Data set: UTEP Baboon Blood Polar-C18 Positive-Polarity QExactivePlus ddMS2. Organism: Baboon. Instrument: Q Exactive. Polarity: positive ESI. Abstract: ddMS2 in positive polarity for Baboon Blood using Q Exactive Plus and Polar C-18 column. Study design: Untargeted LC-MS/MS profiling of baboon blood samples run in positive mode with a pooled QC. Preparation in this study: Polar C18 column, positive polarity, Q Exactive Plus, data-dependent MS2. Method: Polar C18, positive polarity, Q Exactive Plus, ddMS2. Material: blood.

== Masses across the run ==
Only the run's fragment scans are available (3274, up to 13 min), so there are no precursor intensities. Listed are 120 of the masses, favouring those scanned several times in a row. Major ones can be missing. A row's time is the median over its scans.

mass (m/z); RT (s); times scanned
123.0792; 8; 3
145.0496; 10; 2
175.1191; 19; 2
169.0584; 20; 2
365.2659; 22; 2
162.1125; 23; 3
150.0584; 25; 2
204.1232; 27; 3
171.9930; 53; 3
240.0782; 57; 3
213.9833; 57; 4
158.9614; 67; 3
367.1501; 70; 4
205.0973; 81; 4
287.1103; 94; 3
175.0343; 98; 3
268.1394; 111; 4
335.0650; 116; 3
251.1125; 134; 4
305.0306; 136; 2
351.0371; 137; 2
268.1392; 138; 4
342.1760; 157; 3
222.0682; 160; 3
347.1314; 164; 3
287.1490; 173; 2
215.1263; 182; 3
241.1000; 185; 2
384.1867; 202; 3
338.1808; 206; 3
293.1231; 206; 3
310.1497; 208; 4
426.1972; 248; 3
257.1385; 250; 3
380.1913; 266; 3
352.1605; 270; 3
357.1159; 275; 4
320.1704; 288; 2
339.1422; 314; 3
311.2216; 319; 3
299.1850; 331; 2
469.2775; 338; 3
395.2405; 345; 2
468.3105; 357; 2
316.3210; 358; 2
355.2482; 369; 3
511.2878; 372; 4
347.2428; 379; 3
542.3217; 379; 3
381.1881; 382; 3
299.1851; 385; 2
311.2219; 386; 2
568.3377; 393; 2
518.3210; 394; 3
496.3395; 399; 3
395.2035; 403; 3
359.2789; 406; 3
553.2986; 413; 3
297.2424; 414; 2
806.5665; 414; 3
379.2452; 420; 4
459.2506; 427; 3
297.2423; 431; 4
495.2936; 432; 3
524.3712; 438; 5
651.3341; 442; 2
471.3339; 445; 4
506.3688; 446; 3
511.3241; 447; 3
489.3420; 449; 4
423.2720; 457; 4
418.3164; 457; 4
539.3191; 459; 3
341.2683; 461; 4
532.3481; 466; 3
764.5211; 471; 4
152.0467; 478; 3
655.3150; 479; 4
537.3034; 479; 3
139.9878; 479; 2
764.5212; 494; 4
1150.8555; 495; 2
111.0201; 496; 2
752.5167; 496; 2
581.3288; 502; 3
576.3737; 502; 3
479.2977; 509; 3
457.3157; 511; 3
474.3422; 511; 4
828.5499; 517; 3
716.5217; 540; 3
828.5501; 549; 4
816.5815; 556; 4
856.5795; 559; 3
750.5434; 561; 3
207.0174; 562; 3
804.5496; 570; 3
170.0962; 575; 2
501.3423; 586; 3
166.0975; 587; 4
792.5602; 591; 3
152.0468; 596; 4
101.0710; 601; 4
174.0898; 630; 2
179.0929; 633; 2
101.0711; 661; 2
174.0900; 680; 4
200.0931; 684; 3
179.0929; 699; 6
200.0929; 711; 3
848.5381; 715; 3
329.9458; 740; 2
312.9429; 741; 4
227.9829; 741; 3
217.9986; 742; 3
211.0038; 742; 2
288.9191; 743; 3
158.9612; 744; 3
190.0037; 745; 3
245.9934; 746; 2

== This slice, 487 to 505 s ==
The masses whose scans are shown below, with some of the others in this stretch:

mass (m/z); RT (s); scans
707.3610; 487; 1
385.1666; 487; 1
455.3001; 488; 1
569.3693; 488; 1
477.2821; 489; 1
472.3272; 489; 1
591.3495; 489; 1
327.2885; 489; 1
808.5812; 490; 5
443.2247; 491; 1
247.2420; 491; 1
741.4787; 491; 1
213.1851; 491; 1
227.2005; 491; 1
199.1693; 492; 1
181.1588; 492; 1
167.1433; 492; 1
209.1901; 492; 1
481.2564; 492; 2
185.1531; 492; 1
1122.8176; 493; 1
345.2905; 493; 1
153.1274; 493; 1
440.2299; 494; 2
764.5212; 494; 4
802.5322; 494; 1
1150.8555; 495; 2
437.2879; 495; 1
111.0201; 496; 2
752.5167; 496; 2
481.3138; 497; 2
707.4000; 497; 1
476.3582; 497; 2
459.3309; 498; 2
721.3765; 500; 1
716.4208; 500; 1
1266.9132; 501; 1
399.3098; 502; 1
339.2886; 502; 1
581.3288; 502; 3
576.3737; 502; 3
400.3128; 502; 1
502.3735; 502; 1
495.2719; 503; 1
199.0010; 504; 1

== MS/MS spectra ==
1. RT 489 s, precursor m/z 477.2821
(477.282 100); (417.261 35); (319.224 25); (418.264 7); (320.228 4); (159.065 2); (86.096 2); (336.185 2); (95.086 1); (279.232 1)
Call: Likely formula C25H42O7 ([M+Na]+, ion C25H42NaO7+).
Peak assignments:
  477.282: C25H42NaO7+ precursor
  417.261: C23H38NaO5+ loss of C2H4O2
  319.224: C18H32NaO3+
  159.065: C7H11O4+

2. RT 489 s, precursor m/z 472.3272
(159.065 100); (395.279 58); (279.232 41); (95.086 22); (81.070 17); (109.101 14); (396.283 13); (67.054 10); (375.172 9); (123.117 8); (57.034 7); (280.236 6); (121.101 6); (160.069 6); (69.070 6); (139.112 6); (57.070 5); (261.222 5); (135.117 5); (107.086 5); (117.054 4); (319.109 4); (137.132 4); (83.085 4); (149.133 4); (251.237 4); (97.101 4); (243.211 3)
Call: Elutes with scan 1, and together they fit one molecule, C25H42O7, as [M+Na]+ there and [M+NH4]+ here. So this ion is probably C25H46NO7+.
Peak assignments:
  395.279: C23H39O5+ loss of C2H7NO2
  279.232: C18H31O2+
  261.222: C18H29O+
  159.065: C7H11O4+
  149.133: C11H17+
  139.112: C9H15O+
  137.132: C10H17+
  135.117: C10H15+
  123.117: C9H15+
  121.101: C9H13+
  117.054: C5H9O3+
  109.101: C8H13+
  107.086: C8H11+
  95.086: C7H11+
  83.085: C6H11+
  81.070: C6H9+
  69.070: C5H9+
  67.054: C5H7+
  57.070: C4H9+
  57.034: C3H5O+

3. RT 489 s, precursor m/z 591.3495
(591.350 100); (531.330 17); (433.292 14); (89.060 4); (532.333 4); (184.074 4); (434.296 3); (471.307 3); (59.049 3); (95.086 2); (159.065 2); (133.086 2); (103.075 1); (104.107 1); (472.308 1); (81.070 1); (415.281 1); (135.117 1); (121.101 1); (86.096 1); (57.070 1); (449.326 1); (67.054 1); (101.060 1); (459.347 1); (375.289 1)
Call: Candidate ion formulas, none certain: C28H51N2O11+ 0.18. Precursor loses C2H4O2 to 531.330. Fragments with one fitting formula: 135.117 C10H15+, 133.086 C6H13O3+, 121.101 C9H13+, 104.107 C5H14NO+, 103.075 C5H11O2+, 95.086 C7H11+, 89.060 C4H9O2+, 86.096 C5H12N+, 81.070 C6H9+, 59.049 C3H7O+. Often a marker: 89.060 (polyethylene glycol unit); isomers are possible.

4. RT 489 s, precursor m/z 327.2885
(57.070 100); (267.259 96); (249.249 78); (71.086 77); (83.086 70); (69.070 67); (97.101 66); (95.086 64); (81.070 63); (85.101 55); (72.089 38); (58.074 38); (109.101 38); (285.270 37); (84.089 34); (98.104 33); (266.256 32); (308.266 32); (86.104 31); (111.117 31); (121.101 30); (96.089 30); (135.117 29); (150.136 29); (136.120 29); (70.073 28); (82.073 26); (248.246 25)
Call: Fragments with one fitting formula: 121.101 C9H13+, 111.117 C8H15+, 109.101 C8H13+, 97.101 C7H13+, 95.086 C7H11+, 85.101 C6H13+, 83.086 C6H11+, 81.070 C6H9+, 71.086 C5H11+, 69.070 C5H9+, 57.070 C4H9+.

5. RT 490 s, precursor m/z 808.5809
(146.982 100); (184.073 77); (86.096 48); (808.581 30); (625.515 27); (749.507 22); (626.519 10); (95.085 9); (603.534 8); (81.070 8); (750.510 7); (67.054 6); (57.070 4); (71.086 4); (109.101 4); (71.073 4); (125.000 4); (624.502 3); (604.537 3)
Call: Ion formula probably C44H84NNaO8P+.
Peak assignments:
  808.581: C44H84NNaO8P+ precursor
  749.507: C41H75NaO8P+ loss of C3H9N
  146.982: C2H5NaO4P+
  109.101: C8H13+
  95.085: C7H11+
  86.096: C5H12N+
  81.070: C6H9+
  71.086: C5H11+
  67.054: C5H7+
  57.070: C4H9+

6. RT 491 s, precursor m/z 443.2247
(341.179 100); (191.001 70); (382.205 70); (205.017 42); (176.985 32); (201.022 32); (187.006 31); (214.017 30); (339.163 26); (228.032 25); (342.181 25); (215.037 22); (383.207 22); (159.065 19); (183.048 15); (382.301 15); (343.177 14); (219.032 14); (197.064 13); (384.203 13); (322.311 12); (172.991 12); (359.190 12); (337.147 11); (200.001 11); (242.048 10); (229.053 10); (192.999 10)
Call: Unknown.

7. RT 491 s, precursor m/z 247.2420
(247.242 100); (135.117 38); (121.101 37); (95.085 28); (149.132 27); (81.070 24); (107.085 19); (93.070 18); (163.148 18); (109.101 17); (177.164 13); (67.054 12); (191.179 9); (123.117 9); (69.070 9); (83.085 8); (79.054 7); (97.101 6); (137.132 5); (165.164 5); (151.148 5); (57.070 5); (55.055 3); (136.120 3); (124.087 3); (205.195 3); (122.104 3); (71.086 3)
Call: Ion formula C18H31+; adduct and structure open.
Peak assignments:
  247.242: C18H31+ precursor
  205.195: C15H25+ loss of C3H6
  191.179: C14H23+ loss of C4H8
  177.164: C13H21+ loss of C5H10
  165.164: C12H21+ loss of C6H10
  163.148: C12H19+ loss of C6H12
  151.148: C11H19+ loss of C7H12
  149.132: C11H17+ loss of C7H14
  137.132: C10H17+
  135.117: C10H15+
  123.117: C9H15+
  121.101: C9H13+
  109.101: C8H13+
  107.085: C8H11+
  97.101: C7H13+
  95.085: C7H11+
  93.070: C7H9+
  83.085: C6H11+
  81.070: C6H9+
  79.054: C6H7+
  71.086: C5H11+
  69.070: C5H9+
  67.054: C5H7+
  57.070: C4H9+
  55.055: C4H7+

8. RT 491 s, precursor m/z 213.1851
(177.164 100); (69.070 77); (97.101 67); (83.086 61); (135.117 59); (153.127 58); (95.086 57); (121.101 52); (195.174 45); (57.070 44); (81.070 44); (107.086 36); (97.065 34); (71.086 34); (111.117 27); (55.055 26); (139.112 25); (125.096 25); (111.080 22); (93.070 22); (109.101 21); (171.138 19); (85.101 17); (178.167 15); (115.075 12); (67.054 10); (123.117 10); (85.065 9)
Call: Ion formula C13H25O2+; adduct and structure open.
Peak assignments:
  195.174: C13H23O+ loss of H2O
  177.164: C13H21+ loss of 2 H2O
  171.138: C10H19O2+ loss of C3H6
  153.127: C10H17O+ loss of C3H8O
  139.112: C9H15O+ loss of C4H10O
  135.117: C10H15+
  125.096: C8H13O+ loss of C5H12O
  123.117: C9H15+ loss of C4H10O2
  115.075: C6H11O2+ loss of C7H14
  111.117: C8H15+
  111.080: C7H11O+
  109.101: C8H13+
  107.086: C8H11+
  97.101: C7H13+
  97.065: C6H9O+
  95.086: C7H11+
  93.070: C7H9+
  85.101: C6H13+
  85.065: C5H9O+
  83.086: C6H11+
  81.070: C6H9+
  71.086: C5H11+
  69.070: C5H9+
  67.054: C5H7+
  57.070: C4H9+
  55.055: C4H7+
Ranked candidates:
  0.04 13-Hydroxytridecanoic acid, O=C(O)CCCCCCCCCCCCO as [M+H-H2O]+
  0.04 delta-Tridecalactone, CCCCCCCCC1CCCC(=O)O1 as [M+H]+
  0.03 8-hydroxytridecanoic acid, CCCCCC(O)CCCCCCC(=O)O as [M+H-H2O]+
  0.89 something else

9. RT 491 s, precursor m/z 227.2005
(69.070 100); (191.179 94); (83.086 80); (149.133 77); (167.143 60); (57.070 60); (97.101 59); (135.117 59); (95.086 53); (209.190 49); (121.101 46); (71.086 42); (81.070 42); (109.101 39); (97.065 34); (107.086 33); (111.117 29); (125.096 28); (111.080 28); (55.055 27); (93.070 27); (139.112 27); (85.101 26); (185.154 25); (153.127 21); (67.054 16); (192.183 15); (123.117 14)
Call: Ion formula C14H27O2+; adduct and structure open.
Peak assignments:
  209.190: C14H25O+ loss of H2O
  191.179: C14H23+ loss of 2 H2O
  185.154: C11H21O2+ loss of C3H6
  167.143: C11H19O+ loss of C3H8O
  153.127: C10H17O+ loss of C4H10O
  149.133: C11H17+
  139.112: C9H15O+ loss of C5H12O
  125.096: C8H13O+
  123.117: C9H15+
  121.101: C9H13+
  111.117: C8H15+
  111.080: C7H11O+
  109.101: C8H13+
  107.086: C8H11+
  97.101: C7H13+
  97.065: C6H9O+
  95.086: C7H11+
  93.070: C7H9+
  85.101: C6H13+
  83.086: C6H11+
  81.070: C6H9+
  71.086: C5H11+
  69.070: C5H9+
  67.054: C5H7+
  57.070: C4H9+
  55.055: C4H7+

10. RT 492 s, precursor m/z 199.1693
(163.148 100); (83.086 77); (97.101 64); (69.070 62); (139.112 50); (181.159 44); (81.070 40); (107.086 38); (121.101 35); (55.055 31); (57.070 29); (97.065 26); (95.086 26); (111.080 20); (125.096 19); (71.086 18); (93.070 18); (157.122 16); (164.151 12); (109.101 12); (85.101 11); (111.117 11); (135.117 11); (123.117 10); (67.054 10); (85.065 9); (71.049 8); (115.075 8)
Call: Ion formula C12H23O2+; adduct and structure open.
Peak assignments:
  181.159: C12H21O+ loss of H2O
  163.148: C12H19+ loss of 2 H2O
  157.122: C9H17O2+ loss of C3H6
  139.112: C9H15O+ loss of C3H8O
  135.117: C10H15+
  125.096: C8H13O+ loss of C4H10O
  123.117: C9H15+ loss of C3H8O2
  121.101: C9H13+
  115.075: C6H11O2+ loss of C6H12
  111.117: C8H15+ loss of C4H8O2
  111.080: C7H11O+ loss of C5H12O
  109.101: C8H13+ loss of C4H10O2
  107.086: C8H11+
  97.101: C7H13+
  97.065: C6H9O+
  95.086: C7H11+
  93.070: C7H9+
  85.101: C6H13+
  85.065: C5H9O+
  83.086: C6H11+
  81.070: C6H9+
  71.086: C5H11+
  71.049: C4H7O+
  69.070: C5H9+
  67.054: C5H7+
  57.070: C4H9+
  55.055: C4H7+
Ranked candidates:
  0.09 5-Dodecanolide, CCCCCCCC1CCCC(=O)O1 as [M+H]+
  0.06 3-hydroxylauric acid, CCCCCCCCCC(O)CC(=O)O as [M+H-H2O]+
  0.04 12-Hydroxy lauric acid, O=C(O)CCCCCCCCCCCO as [M+H-H2O]+
  0.81 something else

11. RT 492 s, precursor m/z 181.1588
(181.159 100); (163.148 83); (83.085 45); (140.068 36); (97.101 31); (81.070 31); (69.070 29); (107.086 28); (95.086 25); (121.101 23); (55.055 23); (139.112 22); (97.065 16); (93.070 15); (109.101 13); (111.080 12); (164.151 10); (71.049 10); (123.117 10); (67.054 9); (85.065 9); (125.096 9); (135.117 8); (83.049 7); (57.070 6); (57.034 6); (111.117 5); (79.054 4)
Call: Ion formula C12H21O+; adduct and structure open.
Peak assignments:
  181.159: C12H21O+ precursor
  163.148: C12H19+ loss of H2O
  139.112: C9H15O+ loss of C3H6
  135.117: C10H15+ loss of C2H6O
  125.096: C8H13O+ loss of C4H8
  123.117: C9H15+ loss of C3H6O
  121.101: C9H13+ loss of C3H8O
  111.117: C8H15+ loss of C4H6O
  111.080: C7H11O+ loss of C5H10
  109.101: C8H13+ loss of C4H8O
  107.086: C8H11+ loss of C4H10O
  97.101: C7H13+ loss of C5H8O
  97.065: C6H9O+ loss of C6H12
  95.086: C7H11+ loss of C5H10O
  93.070: C7H9+ loss of C5H12O
  85.065: C5H9O+ loss of C7H12
  83.085: C6H11+ loss of C6H10O
  83.049: C5H7O+ loss of C7H14
  81.070: C6H9+
  79.054: C6H7+
  71.049: C4H7O+
  69.070: C5H9+
  67.054: C5H7+
  57.070: C4H9+
  57.034: C3H5O+
  55.055: C4H7+

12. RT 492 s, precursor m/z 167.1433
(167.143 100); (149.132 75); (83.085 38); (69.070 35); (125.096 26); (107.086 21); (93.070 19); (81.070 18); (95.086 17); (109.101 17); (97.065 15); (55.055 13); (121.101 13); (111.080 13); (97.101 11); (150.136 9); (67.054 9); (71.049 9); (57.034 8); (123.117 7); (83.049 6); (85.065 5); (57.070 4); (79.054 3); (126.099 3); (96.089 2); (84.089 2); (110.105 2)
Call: Ion formula C11H19O+; adduct and structure open.
Peak assignments:
  167.143: C11H19O+ precursor
  149.132: C11H17+ loss of H2O
  125.096: C8H13O+ loss of C3H6
  123.117: C9H15+ loss of C2H4O
  121.101: C9H13+ loss of C2H6O
  111.080: C7H11O+ loss of C4H8
  109.101: C8H13+ loss of C3H6O
  107.086: C8H11+ loss of C3H8O
  97.101: C7H13+ loss of C4H6O
  97.065: C6H9O+ loss of C5H10
  95.086: C7H11+ loss of C4H8O
  93.070: C7H9+ loss of C4H10O
  85.065: C5H9O+ loss of C6H10
  83.085: C6H11+ loss of C5H8O
  83.049: C5H7O+ loss of C6H12
  81.070: C6H9+ loss of C5H10O
  79.054: C6H7+ loss of C5H12O
  71.049: C4H7O+ loss of C7H12
  69.070: C5H9+ loss of C6H10O
  67.054: C5H7+
  57.070: C4H9+
  57.034: C3H5O+
  55.055: C4H7+

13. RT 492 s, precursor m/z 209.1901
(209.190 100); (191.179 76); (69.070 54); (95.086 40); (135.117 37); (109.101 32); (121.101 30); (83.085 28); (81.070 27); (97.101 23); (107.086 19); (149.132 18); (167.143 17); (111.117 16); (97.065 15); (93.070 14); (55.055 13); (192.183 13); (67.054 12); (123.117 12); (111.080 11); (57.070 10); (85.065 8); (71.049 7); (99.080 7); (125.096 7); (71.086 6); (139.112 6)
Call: Ion formula C14H25O+; adduct and structure open. Likely class: Fatty Acyls.
Peak assignments:
  209.190: C14H25O+ precursor
  191.179: C14H23+ loss of H2O
  167.143: C11H19O+ loss of C3H6
  149.132: C11H17+ loss of C3H8O
  139.112: C9H15O+ loss of C5H10
  135.117: C10H15+ loss of C4H10O
  125.096: C8H13O+ loss of C6H12
  123.117: C9H15+ loss of C5H10O
  121.101: C9H13+ loss of C5H12O
  111.117: C8H15+ loss of C6H10O
  111.080: C7H11O+ loss of C7H14
  109.101: C8H13+
  107.086: C8H11+
  99.080: C6H11O+
  97.101: C7H13+
  97.065: C6H9O+
  95.086: C7H11+
  93.070: C7H9+
  85.065: C5H9O+
  83.085: C6H11+
  81.070: C6H9+
  71.086: C5H11+
  71.049: C4H7O+
  69.070: C5H9+
  67.054: C5H7+
  57.070: C4H9+
  55.055: C4H7+

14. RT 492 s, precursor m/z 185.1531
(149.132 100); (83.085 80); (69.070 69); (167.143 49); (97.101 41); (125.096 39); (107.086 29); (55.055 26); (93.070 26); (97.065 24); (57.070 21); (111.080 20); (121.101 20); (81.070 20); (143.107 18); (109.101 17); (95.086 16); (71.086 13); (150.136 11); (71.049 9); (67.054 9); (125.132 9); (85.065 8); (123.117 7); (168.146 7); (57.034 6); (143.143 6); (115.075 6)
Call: Ion formula C11H21O2+; adduct and structure open.
Peak assignments:
  167.143: C11H19O+ loss of H2O
  149.132: C11H17+ loss of 2 H2O
  143.143: C9H19O+ loss of C2H2O
  143.107: C8H15O2+ loss of C3H6
  125.132: C9H17+ loss of C2H4O2
  125.096: C8H13O+ loss of C3H8O
  123.117: C9H15+ loss of C2H6O2
  121.101: C9H13+
  115.075: C6H11O2+ loss of C5H10
  111.080: C7H11O+ loss of C4H10O
  109.101: C8H13+ loss of C3H8O2
  107.086: C8H11+
  97.101: C7H13+ loss of C4H8O2
  97.065: C6H9O+ loss of C5H12O
  95.086: C7H11+ loss of C4H10O2
  93.070: C7H9+
  85.065: C5H9O+
  83.085: C6H11+
  81.070: C6H9+
  71.086: C5H11+
  71.049: C4H7O+
  69.070: C5H9+
  67.054: C5H7+
  57.070: C4H9+
  57.034: C3H5O+
  55.055: C4H7+

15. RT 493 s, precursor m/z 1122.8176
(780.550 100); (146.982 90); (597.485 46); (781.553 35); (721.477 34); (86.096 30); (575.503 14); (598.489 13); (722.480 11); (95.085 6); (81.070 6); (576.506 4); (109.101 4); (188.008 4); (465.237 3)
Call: Fragments with one fitting formula: 95.085 C7H11+, 86.096 C5H12N+, 81.070 C6H9+.

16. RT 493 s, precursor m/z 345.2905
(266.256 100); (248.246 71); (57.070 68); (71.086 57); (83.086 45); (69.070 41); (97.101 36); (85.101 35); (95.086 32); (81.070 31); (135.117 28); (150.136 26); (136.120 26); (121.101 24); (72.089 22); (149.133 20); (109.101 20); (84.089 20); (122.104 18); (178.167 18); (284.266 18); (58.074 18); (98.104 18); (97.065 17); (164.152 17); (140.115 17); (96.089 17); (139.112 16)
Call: Fragments with one fitting formula: 149.133 C11H17+, 139.112 C9H15O+, 135.117 C10H15+, 121.101 C9H13+, 109.101 C8H13+, 97.101 C7H13+, 97.065 C6H9O+, 95.086 C7H11+, 85.101 C6H13+, 83.086 C6H11+, 81.070 C6H9+, 71.086 C5H11+, 69.070 C5H9+, 57.070 C4H9+.

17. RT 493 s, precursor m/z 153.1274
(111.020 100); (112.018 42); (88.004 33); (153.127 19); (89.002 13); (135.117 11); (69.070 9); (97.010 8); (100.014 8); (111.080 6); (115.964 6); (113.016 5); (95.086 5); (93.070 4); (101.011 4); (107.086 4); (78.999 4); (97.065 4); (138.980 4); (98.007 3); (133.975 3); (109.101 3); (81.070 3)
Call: Likely formula C10H16O ([M+H]+, ion C10H17O+). Some main peaks are unassigned, so the spectrum may be mixed.

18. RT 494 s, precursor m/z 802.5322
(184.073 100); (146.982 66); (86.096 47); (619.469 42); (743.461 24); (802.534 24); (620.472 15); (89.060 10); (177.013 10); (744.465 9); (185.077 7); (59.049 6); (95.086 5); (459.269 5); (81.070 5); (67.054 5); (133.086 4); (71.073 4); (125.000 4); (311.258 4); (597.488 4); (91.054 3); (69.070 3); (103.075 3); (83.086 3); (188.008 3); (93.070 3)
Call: Ion formula C44H78NNaO8P+; adduct and structure open.
Peak assignments:
  802.534: C44H78NNaO8P+ precursor
  743.461: C41H69NaO8P+ loss of C3H9N
  146.982: C2H5NaO4P+
  95.086: C7H11+
  86.096: C5H12N+
  81.070: C6H9+
  67.054: C5H7+
  59.049: C3H7O+

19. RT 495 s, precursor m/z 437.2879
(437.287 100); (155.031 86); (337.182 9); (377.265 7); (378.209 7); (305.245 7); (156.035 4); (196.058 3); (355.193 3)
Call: Likely formula C23H42O6 ([M+Na]+, ion C23H42NaO6+).
Peak assignments:
  437.287: C23H42NaO6+ precursor
  377.265: C21H38NaO4+ loss of C2H4O2
  305.245: C18H34NaO2+
  155.031: C5H8NaO4+

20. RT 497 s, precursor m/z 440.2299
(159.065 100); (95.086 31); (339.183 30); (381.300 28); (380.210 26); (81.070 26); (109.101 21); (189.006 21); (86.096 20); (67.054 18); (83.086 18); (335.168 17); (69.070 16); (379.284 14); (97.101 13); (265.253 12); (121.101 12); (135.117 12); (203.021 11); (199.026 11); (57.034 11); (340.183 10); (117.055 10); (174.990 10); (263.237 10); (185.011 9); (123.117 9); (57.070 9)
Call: Precursor loses C2H4O2 to 380.210. Fragments with one fitting formula: 159.065 C7H11O4+, 135.117 C10H15+, 123.117 C9H15+, 121.101 C9H13+, 117.055 C5H9O3+, 109.101 C8H13+, 97.101 C7H13+, 95.086 C7H11+, 86.096 C5H12N+, 83.086 C6H11+, 81.070 C6H9+, 69.070 C5H9+, 67.054 C5H7+, 57.070 C4H9+, 57.034 C3H5O+.

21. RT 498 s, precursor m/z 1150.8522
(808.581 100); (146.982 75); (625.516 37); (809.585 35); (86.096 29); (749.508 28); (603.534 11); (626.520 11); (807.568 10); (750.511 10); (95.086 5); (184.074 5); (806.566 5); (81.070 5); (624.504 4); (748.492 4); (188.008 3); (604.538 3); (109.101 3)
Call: Fragments with one fitting formula: 95.086 C7H11+, 86.096 C5H12N+.

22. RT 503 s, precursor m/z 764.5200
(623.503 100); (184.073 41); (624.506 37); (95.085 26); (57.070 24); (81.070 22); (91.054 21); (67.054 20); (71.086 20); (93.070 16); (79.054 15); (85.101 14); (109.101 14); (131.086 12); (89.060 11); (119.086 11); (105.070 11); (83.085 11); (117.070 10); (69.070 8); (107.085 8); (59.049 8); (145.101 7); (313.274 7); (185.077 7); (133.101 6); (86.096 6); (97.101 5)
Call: Ion formula C43H75NO8P+; adduct and structure open.
Peak assignments:
  623.503: C41H67O4+
  313.274: C19H37O3+
  184.073: C5H15NO4P+
  145.101: C11H13+
  133.101: C10H13+
  131.086: C10H11+
  119.086: C9H11+
  117.070: C9H9+
  109.101: C8H13+
  107.085: C8H11+
  105.070: C8H9+
  97.101: C7H13+
  95.085: C7H11+
  93.070: C7H9+
  91.054: C7H7+
  86.096: C5H12N+
  85.101: C6H13+
  83.085: C6H11+
  81.070: C6H9+
  79.054: C6H7+
  71.086: C5H11+
  69.070: C5H9+
  67.054: C5H7+
  59.049: C3H7O+
  57.070: C4H9+

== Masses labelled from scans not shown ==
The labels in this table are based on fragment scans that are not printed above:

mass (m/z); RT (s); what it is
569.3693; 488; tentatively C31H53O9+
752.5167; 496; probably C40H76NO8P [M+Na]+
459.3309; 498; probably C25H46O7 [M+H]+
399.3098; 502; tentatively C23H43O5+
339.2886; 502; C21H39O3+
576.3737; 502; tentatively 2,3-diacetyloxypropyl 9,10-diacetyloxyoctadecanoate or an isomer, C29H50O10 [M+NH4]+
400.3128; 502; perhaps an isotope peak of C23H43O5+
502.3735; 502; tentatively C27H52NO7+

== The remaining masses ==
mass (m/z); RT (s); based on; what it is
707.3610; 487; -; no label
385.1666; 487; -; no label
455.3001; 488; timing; probably [M+H]+ of the molecule that gives 477.2821 (C25H42O7)
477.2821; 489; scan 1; probably C25H42O7 [M+Na]+
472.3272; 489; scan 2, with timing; probably [M+NH4]+ of the molecule that gives 477.2821 (C25H42O7)
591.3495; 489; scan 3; no label
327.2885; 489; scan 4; no label
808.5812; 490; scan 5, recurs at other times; tentatively C44H84NNaO8P+ (perhaps background, or a peak's tail)
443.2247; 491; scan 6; no label
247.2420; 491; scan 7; C18H31+
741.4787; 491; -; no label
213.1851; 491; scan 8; C13H25O2+
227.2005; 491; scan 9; C14H27O2+
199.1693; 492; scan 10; C12H23O2+
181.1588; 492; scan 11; C12H21O+
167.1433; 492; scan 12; C11H19O+
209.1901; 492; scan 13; C14H25O+
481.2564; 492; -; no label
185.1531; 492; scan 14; C11H21O2+
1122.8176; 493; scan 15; no label
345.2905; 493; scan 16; no label
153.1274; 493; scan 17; probably C10H16O [M+H]+ (the spectrum may be mixed)
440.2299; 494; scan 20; no label
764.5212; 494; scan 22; C43H75NO8P+
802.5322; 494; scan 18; C44H78NNaO8P+
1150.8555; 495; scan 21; no label
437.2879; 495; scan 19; probably C23H42O6 [M+Na]+
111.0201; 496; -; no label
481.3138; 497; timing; probably [M+Na]+ of the molecule that gives 459.3309 (C25H46O7)
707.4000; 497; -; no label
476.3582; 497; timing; probably [M+NH4]+ of the molecule that gives 459.3309 (C25H46O7)
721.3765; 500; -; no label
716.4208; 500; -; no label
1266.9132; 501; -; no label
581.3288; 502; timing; probably [M+Na]+ of the molecule that gives 576.3737 (C29H50O10)
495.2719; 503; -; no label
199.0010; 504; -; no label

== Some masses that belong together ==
- At 489 s, 3 masses probably come from one molecule, C25H42O7: 477.2821 [M+Na]+, 455.3001 [M+H]+ and 472.3272 [M+NH4]+.
- At 498 s, 3 masses probably come from one molecule, C25H46O7: 459.3309 [M+H]+, 481.3138 [M+Na]+ and 476.3582 [M+NH4]+.
- At 502 s, 2 masses probably come from one molecule, tentatively 2,3-diacetyloxypropyl 9,10-diacetyloxyoctadecanoate or an isomer (C29H50O10): 576.3737 [M+NH4]+ and 581.3288 [M+Na]+.